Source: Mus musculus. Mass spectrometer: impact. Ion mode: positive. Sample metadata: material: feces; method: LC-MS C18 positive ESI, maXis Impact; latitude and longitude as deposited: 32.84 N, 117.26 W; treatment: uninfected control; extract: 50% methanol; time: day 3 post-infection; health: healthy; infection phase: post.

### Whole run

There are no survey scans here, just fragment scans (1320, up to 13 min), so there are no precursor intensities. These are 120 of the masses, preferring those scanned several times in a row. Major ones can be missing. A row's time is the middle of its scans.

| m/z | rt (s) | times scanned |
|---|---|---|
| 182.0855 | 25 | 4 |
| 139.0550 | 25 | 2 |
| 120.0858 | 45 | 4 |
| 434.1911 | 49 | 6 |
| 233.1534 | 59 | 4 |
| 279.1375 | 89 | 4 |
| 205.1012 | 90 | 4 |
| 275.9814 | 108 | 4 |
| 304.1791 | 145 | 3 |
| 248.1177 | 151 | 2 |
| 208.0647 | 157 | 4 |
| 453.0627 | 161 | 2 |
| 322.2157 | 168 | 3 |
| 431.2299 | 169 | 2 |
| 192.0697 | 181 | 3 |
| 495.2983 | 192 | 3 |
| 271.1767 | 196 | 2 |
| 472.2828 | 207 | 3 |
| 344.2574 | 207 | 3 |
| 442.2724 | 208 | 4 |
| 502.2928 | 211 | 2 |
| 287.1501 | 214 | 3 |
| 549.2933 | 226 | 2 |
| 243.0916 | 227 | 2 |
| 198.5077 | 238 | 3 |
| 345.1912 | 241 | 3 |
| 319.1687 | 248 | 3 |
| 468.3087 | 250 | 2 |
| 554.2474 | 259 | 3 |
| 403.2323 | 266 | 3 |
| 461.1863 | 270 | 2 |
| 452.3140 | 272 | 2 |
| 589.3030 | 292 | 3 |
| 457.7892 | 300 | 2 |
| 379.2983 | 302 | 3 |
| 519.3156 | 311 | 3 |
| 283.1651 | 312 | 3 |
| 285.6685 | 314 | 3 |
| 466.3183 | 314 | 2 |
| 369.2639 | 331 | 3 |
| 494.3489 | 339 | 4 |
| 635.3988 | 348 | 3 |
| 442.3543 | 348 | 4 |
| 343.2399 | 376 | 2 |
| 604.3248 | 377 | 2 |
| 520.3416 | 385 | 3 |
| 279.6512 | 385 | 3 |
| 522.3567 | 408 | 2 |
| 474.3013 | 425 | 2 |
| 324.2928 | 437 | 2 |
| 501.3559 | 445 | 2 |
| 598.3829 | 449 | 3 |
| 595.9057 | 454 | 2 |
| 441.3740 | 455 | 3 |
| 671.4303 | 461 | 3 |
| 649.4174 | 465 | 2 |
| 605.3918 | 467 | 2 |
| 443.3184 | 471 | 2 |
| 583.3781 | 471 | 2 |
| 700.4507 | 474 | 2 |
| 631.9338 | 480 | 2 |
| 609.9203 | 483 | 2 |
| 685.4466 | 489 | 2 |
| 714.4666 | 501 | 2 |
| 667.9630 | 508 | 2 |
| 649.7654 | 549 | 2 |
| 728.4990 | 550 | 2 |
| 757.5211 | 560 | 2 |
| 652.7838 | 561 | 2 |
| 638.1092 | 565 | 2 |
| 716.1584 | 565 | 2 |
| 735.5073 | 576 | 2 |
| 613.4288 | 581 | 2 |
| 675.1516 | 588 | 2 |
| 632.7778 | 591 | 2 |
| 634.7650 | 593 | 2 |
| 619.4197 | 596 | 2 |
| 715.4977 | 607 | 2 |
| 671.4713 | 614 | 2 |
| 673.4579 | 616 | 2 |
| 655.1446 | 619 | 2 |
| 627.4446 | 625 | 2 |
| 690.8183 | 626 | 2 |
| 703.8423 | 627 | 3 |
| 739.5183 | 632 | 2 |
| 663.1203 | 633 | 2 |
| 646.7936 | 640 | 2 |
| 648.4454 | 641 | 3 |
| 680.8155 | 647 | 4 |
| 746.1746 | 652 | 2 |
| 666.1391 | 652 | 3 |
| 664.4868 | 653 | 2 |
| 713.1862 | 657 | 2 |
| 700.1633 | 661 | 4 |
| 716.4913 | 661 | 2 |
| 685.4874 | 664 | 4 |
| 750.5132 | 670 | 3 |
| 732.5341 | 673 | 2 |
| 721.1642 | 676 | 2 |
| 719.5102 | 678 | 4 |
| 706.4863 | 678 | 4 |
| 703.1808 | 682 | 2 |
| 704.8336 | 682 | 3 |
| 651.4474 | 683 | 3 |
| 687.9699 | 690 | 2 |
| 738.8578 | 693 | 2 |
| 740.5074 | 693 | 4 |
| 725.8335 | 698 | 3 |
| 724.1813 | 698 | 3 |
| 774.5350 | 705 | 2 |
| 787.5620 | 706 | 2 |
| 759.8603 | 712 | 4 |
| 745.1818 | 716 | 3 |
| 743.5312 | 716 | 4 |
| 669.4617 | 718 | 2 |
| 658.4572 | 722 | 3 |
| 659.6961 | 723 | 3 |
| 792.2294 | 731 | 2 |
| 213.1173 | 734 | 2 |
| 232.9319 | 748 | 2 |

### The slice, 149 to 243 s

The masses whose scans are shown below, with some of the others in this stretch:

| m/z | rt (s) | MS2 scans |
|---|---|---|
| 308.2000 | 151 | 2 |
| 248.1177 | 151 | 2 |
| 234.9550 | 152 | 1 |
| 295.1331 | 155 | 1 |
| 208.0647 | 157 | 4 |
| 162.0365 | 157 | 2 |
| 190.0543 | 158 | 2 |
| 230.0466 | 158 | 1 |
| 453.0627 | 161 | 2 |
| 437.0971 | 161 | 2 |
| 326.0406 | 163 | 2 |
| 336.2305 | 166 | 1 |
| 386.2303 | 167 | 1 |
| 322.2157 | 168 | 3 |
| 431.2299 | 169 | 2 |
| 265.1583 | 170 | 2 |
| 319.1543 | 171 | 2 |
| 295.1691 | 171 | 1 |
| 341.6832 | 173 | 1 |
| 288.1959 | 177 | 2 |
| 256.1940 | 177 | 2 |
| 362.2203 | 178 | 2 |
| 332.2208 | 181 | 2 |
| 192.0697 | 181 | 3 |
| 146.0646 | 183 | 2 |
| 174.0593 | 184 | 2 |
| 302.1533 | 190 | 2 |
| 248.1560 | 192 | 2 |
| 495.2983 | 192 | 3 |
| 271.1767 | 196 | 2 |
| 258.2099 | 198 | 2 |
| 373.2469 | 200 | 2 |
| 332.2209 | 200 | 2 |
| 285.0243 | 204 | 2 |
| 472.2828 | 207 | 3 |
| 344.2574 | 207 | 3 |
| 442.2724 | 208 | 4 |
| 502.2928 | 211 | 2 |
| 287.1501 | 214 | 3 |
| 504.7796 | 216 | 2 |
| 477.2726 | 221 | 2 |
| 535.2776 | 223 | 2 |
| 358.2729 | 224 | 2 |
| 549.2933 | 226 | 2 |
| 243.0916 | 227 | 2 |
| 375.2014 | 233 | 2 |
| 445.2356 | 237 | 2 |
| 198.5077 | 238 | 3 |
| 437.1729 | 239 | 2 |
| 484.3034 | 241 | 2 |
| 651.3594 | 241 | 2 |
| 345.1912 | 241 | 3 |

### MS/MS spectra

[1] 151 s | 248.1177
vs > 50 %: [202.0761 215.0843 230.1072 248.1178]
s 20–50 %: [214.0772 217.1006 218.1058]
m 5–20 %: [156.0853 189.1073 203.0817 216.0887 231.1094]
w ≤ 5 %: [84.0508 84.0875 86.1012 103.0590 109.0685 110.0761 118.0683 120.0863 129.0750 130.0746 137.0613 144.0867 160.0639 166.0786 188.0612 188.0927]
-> Neutral losses: H2O to 230.1072, C2H6O to 202.0761.

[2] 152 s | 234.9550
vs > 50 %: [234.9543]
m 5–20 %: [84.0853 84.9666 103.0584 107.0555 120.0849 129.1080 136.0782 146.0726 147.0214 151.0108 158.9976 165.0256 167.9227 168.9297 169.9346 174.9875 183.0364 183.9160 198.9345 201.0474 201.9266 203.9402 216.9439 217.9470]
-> Reads as inorganic or metal-containing ion. A better scan would help confirm this.

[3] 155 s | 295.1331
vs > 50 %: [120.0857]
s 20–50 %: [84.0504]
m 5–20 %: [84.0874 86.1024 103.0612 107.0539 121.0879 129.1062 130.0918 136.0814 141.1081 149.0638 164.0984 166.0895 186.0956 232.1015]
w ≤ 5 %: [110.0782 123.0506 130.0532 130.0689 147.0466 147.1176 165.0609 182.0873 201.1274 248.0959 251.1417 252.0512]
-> Ion formula probably C14H19N2O5+. A better scan would help confirm this.

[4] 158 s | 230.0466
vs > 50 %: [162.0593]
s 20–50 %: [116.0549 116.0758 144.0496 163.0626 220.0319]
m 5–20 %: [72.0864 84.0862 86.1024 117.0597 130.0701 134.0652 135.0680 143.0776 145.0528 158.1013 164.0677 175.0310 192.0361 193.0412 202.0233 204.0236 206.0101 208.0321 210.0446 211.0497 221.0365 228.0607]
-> Likely formula C7H13NO4S ([M+Na]+, ion C7H13NNaO4S+). Likely class: Carboxylic acids and derivatives. This ion alone may not settle the call.
Peaks: 116.0549 C5H10NS+ (C2H3NaO4 lost); 134.0652 C5H12NOS+ (C2HNaO3 lost); 144.0496 C6H10NOS+ (CH3NaO3 lost); 162.0593 C6H12NO2S+ (CHNaO2 lost)

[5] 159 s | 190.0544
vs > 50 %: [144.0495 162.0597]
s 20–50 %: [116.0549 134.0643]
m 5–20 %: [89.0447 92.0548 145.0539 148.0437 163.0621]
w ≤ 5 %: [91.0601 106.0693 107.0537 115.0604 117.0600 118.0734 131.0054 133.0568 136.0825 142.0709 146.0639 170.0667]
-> Appears at about the same time as scan 4, and together they fit one molecule, C7H13NO4S, as [M+Na]+ there and [M+H-H2O]+ here. Going by this scan only: Reads as metal adduct ion.

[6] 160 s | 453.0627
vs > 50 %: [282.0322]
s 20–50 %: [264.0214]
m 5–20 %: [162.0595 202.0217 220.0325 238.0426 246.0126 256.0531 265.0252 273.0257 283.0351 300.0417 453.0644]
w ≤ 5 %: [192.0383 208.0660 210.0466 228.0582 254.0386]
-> Formula candidates: C18H17N2O10S+ 0.19.

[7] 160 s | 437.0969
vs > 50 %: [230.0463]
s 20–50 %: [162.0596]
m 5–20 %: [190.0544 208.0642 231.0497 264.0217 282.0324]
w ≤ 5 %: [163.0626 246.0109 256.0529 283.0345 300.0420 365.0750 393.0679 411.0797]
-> Ion formula probably C20H18N2NaO8+.
Peaks: 230.0463 C12H8NO4+; 411.0797 C18H16N2NaO8+ (C2H2 lost)

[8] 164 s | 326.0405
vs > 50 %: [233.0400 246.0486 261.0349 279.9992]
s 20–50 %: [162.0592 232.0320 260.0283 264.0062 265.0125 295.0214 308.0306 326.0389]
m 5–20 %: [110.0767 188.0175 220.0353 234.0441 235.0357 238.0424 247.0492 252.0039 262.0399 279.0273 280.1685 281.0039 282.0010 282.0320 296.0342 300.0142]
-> Ion formula C11H12N5O3S2+; adduct and structure open.

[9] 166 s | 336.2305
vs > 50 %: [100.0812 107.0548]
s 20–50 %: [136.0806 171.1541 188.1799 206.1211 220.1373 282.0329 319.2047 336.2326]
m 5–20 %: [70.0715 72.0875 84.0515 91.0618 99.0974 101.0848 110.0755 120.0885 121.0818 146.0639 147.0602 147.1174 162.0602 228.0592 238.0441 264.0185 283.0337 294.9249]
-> Ion formula C18H30N3O3+; adduct and structure open. A better scan would help confirm this. Some main peaks are unassigned, so the spectrum may be mixed.

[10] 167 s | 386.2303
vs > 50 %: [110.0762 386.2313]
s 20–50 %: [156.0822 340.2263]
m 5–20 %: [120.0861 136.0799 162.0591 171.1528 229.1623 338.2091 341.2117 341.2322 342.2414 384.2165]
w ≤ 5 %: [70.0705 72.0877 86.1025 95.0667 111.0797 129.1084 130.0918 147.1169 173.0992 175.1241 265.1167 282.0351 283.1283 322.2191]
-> Ion formula probably C18H32N3O6+. A better scan would help confirm this.

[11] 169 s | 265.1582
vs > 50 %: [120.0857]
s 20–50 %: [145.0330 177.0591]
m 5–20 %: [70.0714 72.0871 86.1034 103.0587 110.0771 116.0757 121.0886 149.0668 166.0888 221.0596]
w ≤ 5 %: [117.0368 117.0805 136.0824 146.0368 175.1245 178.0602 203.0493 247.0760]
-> Likely formula C14H20N2O3 ([M+H]+, ion C14H21N2O3+). Some main peaks are unassigned, so the spectrum may be mixed.

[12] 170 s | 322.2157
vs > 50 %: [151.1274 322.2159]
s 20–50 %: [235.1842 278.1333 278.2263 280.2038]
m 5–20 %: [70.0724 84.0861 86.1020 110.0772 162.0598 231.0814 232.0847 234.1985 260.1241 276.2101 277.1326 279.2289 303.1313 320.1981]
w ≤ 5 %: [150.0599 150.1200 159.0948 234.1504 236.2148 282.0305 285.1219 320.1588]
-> Neutral losses: C2H2O to 280.2038, CO2 to 278.2263, CH2O2 to 276.2101.

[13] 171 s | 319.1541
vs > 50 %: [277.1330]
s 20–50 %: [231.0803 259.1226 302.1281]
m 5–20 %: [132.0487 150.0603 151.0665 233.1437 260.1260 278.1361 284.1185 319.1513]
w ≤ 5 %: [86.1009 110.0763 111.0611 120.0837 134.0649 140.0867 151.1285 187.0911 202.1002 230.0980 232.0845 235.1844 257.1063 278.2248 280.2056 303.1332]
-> Ion formula probably C14H19N6O3+. A better scan would help confirm this.
Peaks: 259.1226 C13H15N4O2+ (CH4N2O lost); 277.1330 C13H17N4O3+ (CH2N2 lost); 284.1185 C14H14N5O2+ (H2O + NH3 lost); 302.1281 C14H16N5O3+ (NH3 lost); 319.1513 C14H19N6O3+ (precursor)

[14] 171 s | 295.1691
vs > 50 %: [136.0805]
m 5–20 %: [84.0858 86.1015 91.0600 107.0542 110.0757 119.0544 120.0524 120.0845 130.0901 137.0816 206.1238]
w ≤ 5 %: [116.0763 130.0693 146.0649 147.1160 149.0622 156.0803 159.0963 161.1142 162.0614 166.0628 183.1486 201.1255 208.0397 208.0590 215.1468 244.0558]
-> Ion formula probably C15H23N2O4+. A better scan would help confirm this. Some main peaks are unassigned, so the spectrum may be mixed.

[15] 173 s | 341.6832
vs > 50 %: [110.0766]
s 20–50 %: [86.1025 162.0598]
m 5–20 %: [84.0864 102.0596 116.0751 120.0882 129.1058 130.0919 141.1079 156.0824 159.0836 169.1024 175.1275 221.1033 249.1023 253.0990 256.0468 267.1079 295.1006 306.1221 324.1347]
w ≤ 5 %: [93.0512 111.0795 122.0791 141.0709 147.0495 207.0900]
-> No confident match or formula.

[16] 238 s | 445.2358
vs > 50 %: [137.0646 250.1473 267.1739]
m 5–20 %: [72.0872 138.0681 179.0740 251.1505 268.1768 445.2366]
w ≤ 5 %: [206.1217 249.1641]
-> Tentatively JBIR-94, COc1cc(CCC(=O)NCCCCNC(=O)CCc2ccc(O)c(OC)c2)ccc1O (C24H32N2O6, [M+H]+). Likely class: Phenols.
Structure candidates for C24H32N2O6 [M+H]+, most likely first: 67% JBIR-94, COc1cc(CCC(=O)NCCCCNC(=O)CCc2ccc(O)c(OC)c2)ccc1O; 33% none of these

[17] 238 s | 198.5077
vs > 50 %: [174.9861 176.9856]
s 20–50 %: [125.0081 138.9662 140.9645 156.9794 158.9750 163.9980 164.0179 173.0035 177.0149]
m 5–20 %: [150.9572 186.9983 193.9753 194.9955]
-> Reads as inorganic or metal-containing ion. A better scan would help confirm this.

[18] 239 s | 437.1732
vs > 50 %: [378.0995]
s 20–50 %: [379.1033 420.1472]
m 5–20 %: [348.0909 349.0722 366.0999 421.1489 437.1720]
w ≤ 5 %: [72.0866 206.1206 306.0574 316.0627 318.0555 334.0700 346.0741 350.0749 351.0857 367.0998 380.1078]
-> Neutral losses: NH3 to 420.1472, C3H9N to 378.0995.

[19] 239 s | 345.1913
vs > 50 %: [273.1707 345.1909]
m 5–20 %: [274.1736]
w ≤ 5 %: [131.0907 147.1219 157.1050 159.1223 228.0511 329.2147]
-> Ion formula probably C21H29O2S+. A better scan would help confirm this.
Structure candidates for C21H28O2S [M+H]+, most likely first: 25% CC(=O)C1CCC2C3CC4SCC5(CCC(=O)C=C45)C3CCC12C; 5% CC(=O)C1CCC2C3CC4=C5CC(=O)CCC5(CS4)C3CCC12C; 70% none of these
Peaks: 273.1707 C18H25S+ (C3H4O2 lost); 345.1909 C21H29O2S+ (precursor)

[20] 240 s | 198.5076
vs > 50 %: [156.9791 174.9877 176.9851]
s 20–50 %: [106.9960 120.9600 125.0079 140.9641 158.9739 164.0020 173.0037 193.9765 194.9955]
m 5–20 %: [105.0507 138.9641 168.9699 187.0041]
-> Reads as inorganic or metal-containing ion.

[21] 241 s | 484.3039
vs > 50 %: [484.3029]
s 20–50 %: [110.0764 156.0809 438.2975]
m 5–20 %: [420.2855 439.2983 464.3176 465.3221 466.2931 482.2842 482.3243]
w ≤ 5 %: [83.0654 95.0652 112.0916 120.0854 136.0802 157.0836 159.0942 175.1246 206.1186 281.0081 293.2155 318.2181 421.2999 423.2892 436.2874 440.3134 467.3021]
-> Neutral losses: H2O to 466.2931, CO2 to 440.3134, CH2O2 to 438.2975, CH2O2 + H2O to 420.2855.

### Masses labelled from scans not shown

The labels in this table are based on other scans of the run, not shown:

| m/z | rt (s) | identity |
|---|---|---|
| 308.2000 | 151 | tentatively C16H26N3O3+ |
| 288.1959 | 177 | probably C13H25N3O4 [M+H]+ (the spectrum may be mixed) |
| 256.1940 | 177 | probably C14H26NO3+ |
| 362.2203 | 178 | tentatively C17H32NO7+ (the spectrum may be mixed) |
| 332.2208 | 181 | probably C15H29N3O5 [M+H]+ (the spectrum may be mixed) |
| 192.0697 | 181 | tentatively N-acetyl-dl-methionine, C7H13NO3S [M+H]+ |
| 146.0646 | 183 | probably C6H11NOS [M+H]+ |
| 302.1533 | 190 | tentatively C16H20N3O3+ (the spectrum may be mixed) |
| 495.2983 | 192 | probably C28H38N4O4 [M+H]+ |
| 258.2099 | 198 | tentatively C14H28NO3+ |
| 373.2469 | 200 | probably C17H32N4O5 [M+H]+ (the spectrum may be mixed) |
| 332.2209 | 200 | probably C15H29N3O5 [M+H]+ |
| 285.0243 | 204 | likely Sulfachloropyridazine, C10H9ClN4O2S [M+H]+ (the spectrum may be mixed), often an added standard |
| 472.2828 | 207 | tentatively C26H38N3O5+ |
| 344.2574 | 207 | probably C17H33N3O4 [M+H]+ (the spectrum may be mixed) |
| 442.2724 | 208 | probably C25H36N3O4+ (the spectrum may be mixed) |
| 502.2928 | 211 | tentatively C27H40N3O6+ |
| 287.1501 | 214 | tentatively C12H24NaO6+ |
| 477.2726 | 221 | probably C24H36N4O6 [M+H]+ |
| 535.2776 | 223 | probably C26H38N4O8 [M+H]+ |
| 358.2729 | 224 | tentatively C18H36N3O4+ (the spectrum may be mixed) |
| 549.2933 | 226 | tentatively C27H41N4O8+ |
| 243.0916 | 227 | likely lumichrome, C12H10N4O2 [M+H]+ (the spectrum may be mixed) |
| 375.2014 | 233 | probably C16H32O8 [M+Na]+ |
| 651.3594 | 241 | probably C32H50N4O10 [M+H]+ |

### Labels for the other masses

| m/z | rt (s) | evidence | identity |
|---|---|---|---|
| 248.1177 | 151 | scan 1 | no label |
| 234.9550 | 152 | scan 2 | probably an inorganic or metal-containing ion |
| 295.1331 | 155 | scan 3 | tentatively C14H19N2O5+ |
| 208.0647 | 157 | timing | probably [M+H]+ of the molecule that gives 230.0466 (C7H13NO4S) |
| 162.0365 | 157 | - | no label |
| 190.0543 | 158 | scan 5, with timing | probably [M+H-H2O]+ of the molecule that gives 230.0466 (C7H13NO4S) |
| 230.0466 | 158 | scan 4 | probably C7H13NO4S [M+Na]+ |
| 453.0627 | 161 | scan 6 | no label |
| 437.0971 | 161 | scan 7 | tentatively C20H18N2NaO8+ |
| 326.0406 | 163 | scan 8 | probably C11H12N5O3S2+ |
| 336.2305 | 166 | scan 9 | probably C18H30N3O3+ (the spectrum may be mixed) |
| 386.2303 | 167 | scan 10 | tentatively C18H32N3O6+ |
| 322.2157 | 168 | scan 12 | no label |
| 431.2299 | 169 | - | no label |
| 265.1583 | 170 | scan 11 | probably C14H20N2O3 [M+H]+ (the spectrum may be mixed) |
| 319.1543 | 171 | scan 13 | tentatively C14H19N6O3+ |
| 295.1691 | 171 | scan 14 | tentatively C15H23N2O4+ (the spectrum may be mixed) |
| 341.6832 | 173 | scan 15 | no label |
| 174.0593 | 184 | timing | probably [M+H-H2O]+ of the molecule that gives 192.0697 (tentatively N-acetyl-dl-methionine) |
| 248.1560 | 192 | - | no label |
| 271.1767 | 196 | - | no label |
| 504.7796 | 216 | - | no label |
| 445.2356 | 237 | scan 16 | tentatively JBIR-94, C24H32N2O6 [M+H]+ |
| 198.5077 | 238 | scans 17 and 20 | probably an inorganic or metal-containing ion |
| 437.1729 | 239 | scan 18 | no label |
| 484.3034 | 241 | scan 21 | no label |
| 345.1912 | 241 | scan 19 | tentatively C21H29O2S+, in a PEG-type series, so probably a contaminant |

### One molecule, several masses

- At 158 s, 3 masses probably come from one molecule, C7H13NO4S: 230.0466 [M+Na]+, 208.0647 [M+H]+ and 190.0543 [M+H-H2O]+.
- At 181 s, 2 masses probably come from one molecule, tentatively N-acetyl-dl-methionine (C7H13NO3S): 192.0697 [M+H]+ and 174.0593 [M+H-H2O]+.